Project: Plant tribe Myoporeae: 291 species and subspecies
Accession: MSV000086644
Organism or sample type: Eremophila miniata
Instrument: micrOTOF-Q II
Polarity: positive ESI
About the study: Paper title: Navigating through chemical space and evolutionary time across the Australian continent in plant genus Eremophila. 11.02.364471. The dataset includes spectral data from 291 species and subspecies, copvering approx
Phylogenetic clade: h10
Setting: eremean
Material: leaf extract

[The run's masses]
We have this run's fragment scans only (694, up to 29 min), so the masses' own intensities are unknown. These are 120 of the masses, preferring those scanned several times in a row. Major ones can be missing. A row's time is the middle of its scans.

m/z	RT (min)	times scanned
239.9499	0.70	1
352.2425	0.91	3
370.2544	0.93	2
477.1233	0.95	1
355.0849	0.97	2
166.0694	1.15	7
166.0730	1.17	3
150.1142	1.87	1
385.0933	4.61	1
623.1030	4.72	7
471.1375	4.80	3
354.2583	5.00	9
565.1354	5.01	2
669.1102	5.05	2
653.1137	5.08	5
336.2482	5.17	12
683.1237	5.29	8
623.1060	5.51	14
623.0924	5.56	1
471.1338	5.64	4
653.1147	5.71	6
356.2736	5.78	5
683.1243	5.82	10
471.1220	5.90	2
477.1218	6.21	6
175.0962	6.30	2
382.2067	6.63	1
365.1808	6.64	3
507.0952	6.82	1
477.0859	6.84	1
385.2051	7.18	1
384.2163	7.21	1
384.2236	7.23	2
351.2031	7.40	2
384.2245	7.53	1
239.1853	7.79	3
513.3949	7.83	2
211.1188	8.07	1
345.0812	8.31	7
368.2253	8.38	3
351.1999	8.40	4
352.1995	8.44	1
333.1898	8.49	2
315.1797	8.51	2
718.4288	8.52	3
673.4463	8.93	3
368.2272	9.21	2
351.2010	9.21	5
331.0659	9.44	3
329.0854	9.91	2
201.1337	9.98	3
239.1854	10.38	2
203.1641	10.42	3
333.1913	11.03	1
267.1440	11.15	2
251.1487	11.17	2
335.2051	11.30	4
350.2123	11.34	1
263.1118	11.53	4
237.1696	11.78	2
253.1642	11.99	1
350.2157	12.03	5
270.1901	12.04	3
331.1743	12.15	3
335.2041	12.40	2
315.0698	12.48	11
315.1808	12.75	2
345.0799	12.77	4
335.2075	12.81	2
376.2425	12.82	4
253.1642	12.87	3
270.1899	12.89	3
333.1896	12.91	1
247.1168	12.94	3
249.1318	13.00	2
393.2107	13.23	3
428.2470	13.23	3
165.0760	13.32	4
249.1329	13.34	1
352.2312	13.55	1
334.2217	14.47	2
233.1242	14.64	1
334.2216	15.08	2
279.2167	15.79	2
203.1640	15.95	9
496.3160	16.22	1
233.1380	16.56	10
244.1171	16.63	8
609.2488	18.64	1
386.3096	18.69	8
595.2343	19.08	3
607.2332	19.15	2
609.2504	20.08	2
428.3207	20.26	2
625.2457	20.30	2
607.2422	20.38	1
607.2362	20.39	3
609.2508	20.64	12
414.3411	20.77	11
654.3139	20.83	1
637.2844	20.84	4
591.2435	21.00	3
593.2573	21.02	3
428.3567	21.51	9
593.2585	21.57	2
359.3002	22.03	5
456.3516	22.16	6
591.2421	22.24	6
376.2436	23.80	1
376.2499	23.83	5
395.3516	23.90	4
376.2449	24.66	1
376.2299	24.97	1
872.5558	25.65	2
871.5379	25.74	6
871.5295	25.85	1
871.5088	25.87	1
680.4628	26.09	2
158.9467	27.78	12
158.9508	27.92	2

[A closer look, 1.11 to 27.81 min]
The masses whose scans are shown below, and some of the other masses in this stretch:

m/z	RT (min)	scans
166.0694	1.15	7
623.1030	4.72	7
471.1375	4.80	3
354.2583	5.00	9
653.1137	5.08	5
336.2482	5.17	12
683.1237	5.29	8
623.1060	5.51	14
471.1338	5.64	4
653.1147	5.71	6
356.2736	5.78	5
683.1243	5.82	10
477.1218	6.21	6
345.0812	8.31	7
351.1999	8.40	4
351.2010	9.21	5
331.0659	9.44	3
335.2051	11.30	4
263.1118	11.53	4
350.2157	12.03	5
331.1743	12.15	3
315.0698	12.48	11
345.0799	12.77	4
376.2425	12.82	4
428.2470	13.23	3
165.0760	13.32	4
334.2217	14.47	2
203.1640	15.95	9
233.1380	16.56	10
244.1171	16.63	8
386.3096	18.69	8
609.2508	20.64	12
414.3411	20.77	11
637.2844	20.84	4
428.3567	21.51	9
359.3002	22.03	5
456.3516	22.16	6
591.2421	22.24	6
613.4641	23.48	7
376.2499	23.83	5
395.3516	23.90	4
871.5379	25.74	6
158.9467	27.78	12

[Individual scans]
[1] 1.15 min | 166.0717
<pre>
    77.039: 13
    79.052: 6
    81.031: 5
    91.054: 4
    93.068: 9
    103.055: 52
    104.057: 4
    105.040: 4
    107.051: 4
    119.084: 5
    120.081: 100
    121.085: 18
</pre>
Tentative composition C6H8N5O+. The call may need more than this one scan. Some main peaks are unassigned, so the spectrum may be mixed.

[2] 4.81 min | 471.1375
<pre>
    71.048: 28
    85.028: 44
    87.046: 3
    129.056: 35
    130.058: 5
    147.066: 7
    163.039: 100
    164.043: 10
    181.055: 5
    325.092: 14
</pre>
Reads as metal adduct ion.

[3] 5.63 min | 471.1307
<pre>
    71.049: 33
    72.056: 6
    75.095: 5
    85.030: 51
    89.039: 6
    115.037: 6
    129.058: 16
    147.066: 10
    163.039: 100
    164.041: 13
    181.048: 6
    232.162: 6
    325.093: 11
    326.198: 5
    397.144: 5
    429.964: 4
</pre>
Reads as metal adduct ion.

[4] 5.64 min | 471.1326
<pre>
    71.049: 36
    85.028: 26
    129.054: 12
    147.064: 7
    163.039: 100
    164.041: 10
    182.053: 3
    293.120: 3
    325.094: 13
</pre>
Reads as metal adduct ion.

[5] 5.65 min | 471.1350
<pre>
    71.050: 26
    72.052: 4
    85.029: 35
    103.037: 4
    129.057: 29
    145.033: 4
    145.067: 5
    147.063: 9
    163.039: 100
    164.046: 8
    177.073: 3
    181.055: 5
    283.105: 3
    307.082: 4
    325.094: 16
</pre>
Reads as metal adduct ion.

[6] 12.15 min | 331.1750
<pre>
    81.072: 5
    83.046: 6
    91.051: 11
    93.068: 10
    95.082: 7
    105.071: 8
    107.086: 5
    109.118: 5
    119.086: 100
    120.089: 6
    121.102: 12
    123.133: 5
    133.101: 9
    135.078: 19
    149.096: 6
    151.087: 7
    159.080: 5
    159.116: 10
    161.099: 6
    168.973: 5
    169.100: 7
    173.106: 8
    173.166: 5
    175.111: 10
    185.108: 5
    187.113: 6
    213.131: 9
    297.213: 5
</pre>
Tentative composition C16H27O7+.
Annotated peaks: 105.071: C8H9+; 107.086: C8H11+; 119.086: C9H11+; 121.102: C9H13+; 133.101: C10H13+; 149.096: C10H13O+; 159.080: C11H11O+; 159.116: C12H15+; 169.100: C13H13+; 175.111: C12H15O+; 187.113: C13H15O+

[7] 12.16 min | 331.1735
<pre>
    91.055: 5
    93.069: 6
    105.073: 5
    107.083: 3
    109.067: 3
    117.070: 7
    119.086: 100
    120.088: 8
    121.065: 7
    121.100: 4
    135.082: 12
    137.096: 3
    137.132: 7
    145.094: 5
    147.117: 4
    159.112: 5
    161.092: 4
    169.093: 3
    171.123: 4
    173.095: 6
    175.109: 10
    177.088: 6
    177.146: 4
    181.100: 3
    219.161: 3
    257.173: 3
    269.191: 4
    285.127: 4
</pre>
C16H27O7+; most likely C16H26O7 as [M+H]+. No structure assigned.
Annotated peaks: 91.055: C7H7+; 93.069: C7H9+; 117.070: C9H9+; 119.086: C9H11+; 121.065: C8H9O+; 135.082: C9H11O+; 137.132: C10H17+; 173.095: C12H13O+

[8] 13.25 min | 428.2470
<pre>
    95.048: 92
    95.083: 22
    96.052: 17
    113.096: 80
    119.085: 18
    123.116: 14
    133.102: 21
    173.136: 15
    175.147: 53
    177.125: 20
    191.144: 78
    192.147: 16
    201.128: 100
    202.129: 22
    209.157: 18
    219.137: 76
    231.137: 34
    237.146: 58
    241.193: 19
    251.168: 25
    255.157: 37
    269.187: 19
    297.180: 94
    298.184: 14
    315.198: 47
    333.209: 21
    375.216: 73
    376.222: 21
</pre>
Tentative composition C18H38NO10+. The call may need more than this one scan.
Annotated peaks: 95.048: C6H7O+; 113.096: C7H13O+; 119.085: C9H11+; 123.116: C9H15+; 133.102: C10H13+; 175.147: C13H19+; 177.125: C12H17O+; 191.144: C13H19O+; 201.128: C14H17O+; 219.137: C14H19O2+; 231.137: C15H19O2+

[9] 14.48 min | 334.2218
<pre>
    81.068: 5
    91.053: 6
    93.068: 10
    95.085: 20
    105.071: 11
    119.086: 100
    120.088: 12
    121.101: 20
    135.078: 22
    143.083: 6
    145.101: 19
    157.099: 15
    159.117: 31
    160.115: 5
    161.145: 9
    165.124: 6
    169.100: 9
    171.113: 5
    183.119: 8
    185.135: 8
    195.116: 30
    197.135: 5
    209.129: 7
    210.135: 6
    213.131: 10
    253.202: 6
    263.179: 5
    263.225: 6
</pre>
Tentative composition C16H32NO6+. The call may need more than this one scan.
Annotated peaks: 81.068: C6H9+; 91.053: C7H7+; 95.085: C7H11+; 105.071: C8H9+; 119.086: C9H11+; 121.101: C9H13+; 145.101: C11H13+; 159.117: C12H15+; 169.100: C13H13+; 210.135: C8H20NO5+

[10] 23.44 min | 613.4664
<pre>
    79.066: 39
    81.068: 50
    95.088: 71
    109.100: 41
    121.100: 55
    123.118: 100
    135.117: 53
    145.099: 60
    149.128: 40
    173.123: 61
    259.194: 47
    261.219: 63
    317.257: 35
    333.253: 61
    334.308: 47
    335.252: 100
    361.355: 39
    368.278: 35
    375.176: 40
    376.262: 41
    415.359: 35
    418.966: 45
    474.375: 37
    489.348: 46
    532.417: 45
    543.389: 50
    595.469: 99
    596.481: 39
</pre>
Tentative composition C35H65O8+. A better scan would help confirm this.

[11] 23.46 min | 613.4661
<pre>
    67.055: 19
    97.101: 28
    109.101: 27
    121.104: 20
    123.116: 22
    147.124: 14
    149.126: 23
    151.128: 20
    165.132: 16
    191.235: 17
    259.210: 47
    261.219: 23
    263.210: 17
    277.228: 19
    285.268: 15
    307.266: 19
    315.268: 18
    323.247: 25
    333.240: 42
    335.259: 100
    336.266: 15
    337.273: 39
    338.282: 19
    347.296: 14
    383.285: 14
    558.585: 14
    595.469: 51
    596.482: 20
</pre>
Tentative composition C35H65O8+.
Annotated peaks: 67.055: C5H7+; 97.101: C7H13+; 109.101: C8H13+; 123.116: C9H15+; 261.219: C18H29O+; 307.266: C20H35O2+; 315.268: C22H35O+; 333.240: C21H33O3+; 335.259: C21H35O3+; 337.273: C21H37O3+; 347.296: C23H39O2+
Ranked candidates for C35H64O8 [M+H]+: Annopentocin A, CCCCCCCCCCCCC(O)C(O)CCC(O)C1CCC(CC(O)CCCCCC(O)CC2=CC(C)OC2=O)O1 0.20; Annomuricin B, CCCCCCCCCCCCC(O)C1CCC(C(O)CCCC(O)C(O)CCCCCC(O)CC2=CC(C)OC2=O)O1 0.13; CCCCCCCCCCCCC(O)C1CCC(C(O)CCCCC(O)CCCCCC(O)CC2=CC(C)(O)OC2=O)O1 0.03; CCCCCCCCCCCCCCC(O)C(O)CCC(O)C1CCC(CCCCCC(O)CC2=CC(C)(O)OC2=O)O1 0.03; not listed 0.61

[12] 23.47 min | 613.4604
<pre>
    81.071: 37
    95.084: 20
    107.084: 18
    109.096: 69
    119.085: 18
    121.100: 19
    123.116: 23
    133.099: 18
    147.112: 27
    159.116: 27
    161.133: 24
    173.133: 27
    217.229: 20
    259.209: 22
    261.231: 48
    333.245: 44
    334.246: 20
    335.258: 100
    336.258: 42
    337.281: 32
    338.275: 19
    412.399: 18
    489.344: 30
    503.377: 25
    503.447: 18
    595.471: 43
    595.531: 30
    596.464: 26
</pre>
Tentative composition C35H65O8+. A better scan would help confirm this.

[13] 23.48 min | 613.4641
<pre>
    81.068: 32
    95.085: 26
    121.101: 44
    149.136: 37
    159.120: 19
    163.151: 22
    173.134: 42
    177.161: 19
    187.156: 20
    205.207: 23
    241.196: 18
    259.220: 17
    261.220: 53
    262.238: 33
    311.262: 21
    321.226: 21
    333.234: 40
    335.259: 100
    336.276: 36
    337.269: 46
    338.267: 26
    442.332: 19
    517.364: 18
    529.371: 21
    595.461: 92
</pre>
Tentative composition C35H65O8+. A better scan would help confirm this.
Annotated peaks: 95.085: C7H11+; 121.101: C9H13+; 173.134: C13H17+; 241.196: C18H25+; 261.220: C18H29O+; 321.226: C16H33O6+; 335.259: C21H35O3+; 529.371: C29H53O8+ (loss of C6H12); 595.461: C35H63O7+ (loss of H2O)
Ranked candidates for C35H64O8 [M+H]+: Annomuricin B, CCCCCCCCCCCCC(O)C1CCC(C(O)CCCC(O)C(O)CCCCCC(O)CC2=CC(C)OC2=O)O1 0.24; CCCCCCCCCCCCC(O)C1CCC(C(O)CCCCC(O)CCCCCC(O)CC2=CC(C)(O)OC2=O)O1 0.04; CCCCCCCCC(O)C(O)CCC(O)C1CCC(C(O)CCCCCCCCCCC(O)CC2=CC(C)OC2=O)O1 0.03; not listed 0.69

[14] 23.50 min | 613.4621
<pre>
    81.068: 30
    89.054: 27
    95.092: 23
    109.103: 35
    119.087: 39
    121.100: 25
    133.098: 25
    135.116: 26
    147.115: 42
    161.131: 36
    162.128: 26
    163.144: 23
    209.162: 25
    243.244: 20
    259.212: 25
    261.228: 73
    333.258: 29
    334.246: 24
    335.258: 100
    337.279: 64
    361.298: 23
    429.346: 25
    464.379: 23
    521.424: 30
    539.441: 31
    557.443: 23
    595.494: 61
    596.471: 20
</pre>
Tentative composition C35H65O8+. A better scan would help confirm this.

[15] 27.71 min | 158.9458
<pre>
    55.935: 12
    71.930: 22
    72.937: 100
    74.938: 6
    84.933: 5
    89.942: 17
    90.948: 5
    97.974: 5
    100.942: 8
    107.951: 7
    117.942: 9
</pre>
Reads as inorganic or metal-containing ion.

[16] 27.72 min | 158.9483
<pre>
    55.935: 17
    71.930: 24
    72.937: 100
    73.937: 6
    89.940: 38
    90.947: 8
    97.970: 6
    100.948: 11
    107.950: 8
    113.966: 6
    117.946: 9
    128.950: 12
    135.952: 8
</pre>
Reads as inorganic or metal-containing ion.

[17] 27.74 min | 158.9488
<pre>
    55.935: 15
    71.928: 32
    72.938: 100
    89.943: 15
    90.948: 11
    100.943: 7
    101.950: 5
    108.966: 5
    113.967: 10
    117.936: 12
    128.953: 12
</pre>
Reads as inorganic or metal-containing ion.

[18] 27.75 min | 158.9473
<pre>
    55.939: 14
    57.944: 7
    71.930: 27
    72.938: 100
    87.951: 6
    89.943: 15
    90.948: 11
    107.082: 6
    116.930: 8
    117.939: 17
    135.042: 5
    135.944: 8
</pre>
Reads as inorganic or metal-containing ion.

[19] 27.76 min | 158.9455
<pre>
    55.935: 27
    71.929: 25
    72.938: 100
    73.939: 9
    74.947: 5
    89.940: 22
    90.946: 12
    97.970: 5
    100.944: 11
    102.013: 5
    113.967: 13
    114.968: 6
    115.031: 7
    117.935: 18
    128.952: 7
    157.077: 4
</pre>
Reads as inorganic or metal-containing ion.

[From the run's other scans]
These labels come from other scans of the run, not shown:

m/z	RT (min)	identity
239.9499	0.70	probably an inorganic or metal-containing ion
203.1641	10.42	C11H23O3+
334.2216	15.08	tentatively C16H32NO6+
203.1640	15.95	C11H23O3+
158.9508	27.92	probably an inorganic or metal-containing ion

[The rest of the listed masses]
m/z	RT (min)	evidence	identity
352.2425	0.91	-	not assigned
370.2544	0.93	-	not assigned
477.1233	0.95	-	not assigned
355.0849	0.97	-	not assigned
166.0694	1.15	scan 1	tentatively C6H8N5O+ (the spectrum may be mixed)
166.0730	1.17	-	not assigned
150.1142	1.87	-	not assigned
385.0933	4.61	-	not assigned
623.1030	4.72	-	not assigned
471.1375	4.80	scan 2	probably a metal adduct ion
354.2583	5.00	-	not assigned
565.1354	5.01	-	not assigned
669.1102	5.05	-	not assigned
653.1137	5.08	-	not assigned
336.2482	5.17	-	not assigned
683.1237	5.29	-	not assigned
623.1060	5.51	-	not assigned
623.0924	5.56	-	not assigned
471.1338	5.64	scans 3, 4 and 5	probably a metal adduct ion
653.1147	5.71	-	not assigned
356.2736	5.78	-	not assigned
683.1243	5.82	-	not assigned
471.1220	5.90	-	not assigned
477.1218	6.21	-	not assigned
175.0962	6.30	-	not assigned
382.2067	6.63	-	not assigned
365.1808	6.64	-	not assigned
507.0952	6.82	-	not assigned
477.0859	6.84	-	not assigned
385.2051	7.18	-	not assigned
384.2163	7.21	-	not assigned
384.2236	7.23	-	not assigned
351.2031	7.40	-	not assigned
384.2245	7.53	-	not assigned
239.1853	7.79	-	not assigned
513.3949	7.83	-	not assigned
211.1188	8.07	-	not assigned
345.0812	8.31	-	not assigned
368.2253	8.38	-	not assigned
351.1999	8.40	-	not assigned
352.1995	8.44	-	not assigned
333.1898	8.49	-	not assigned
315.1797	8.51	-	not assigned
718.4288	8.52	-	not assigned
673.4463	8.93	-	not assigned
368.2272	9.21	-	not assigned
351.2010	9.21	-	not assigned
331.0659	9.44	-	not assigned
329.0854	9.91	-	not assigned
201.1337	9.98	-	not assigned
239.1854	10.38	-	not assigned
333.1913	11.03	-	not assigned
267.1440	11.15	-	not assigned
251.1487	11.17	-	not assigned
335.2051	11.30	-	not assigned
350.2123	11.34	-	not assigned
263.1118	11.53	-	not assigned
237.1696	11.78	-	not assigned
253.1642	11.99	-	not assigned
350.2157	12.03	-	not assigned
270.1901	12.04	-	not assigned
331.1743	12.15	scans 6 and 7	probably C16H26O7 [M+H]+
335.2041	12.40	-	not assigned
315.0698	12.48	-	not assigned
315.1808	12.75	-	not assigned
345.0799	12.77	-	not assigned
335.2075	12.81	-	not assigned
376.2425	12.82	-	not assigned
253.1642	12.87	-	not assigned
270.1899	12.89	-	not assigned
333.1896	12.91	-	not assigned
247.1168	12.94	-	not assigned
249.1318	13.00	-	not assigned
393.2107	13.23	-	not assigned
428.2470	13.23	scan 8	tentatively C18H38NO10+
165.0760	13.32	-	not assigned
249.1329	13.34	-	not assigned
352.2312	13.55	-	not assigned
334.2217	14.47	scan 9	tentatively C16H32NO6+
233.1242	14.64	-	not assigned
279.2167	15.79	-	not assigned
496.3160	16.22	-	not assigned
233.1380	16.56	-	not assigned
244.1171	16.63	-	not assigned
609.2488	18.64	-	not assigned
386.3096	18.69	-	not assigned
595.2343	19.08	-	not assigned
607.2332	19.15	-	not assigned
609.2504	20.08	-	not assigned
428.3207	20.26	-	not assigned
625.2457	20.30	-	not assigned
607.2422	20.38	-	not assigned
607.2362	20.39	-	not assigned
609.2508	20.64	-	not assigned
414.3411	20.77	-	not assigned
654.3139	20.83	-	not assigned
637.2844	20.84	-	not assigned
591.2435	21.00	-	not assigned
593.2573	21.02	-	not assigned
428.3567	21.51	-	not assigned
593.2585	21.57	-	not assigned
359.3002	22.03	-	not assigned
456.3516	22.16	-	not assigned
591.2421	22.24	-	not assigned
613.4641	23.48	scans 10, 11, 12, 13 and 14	tentatively C35H65O8+
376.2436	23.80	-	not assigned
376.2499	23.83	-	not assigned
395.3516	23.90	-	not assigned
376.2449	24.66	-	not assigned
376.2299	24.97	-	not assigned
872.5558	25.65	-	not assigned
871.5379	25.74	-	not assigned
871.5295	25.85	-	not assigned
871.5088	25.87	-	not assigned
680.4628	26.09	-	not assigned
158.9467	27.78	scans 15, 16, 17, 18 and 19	probably an inorganic or metal-containing ion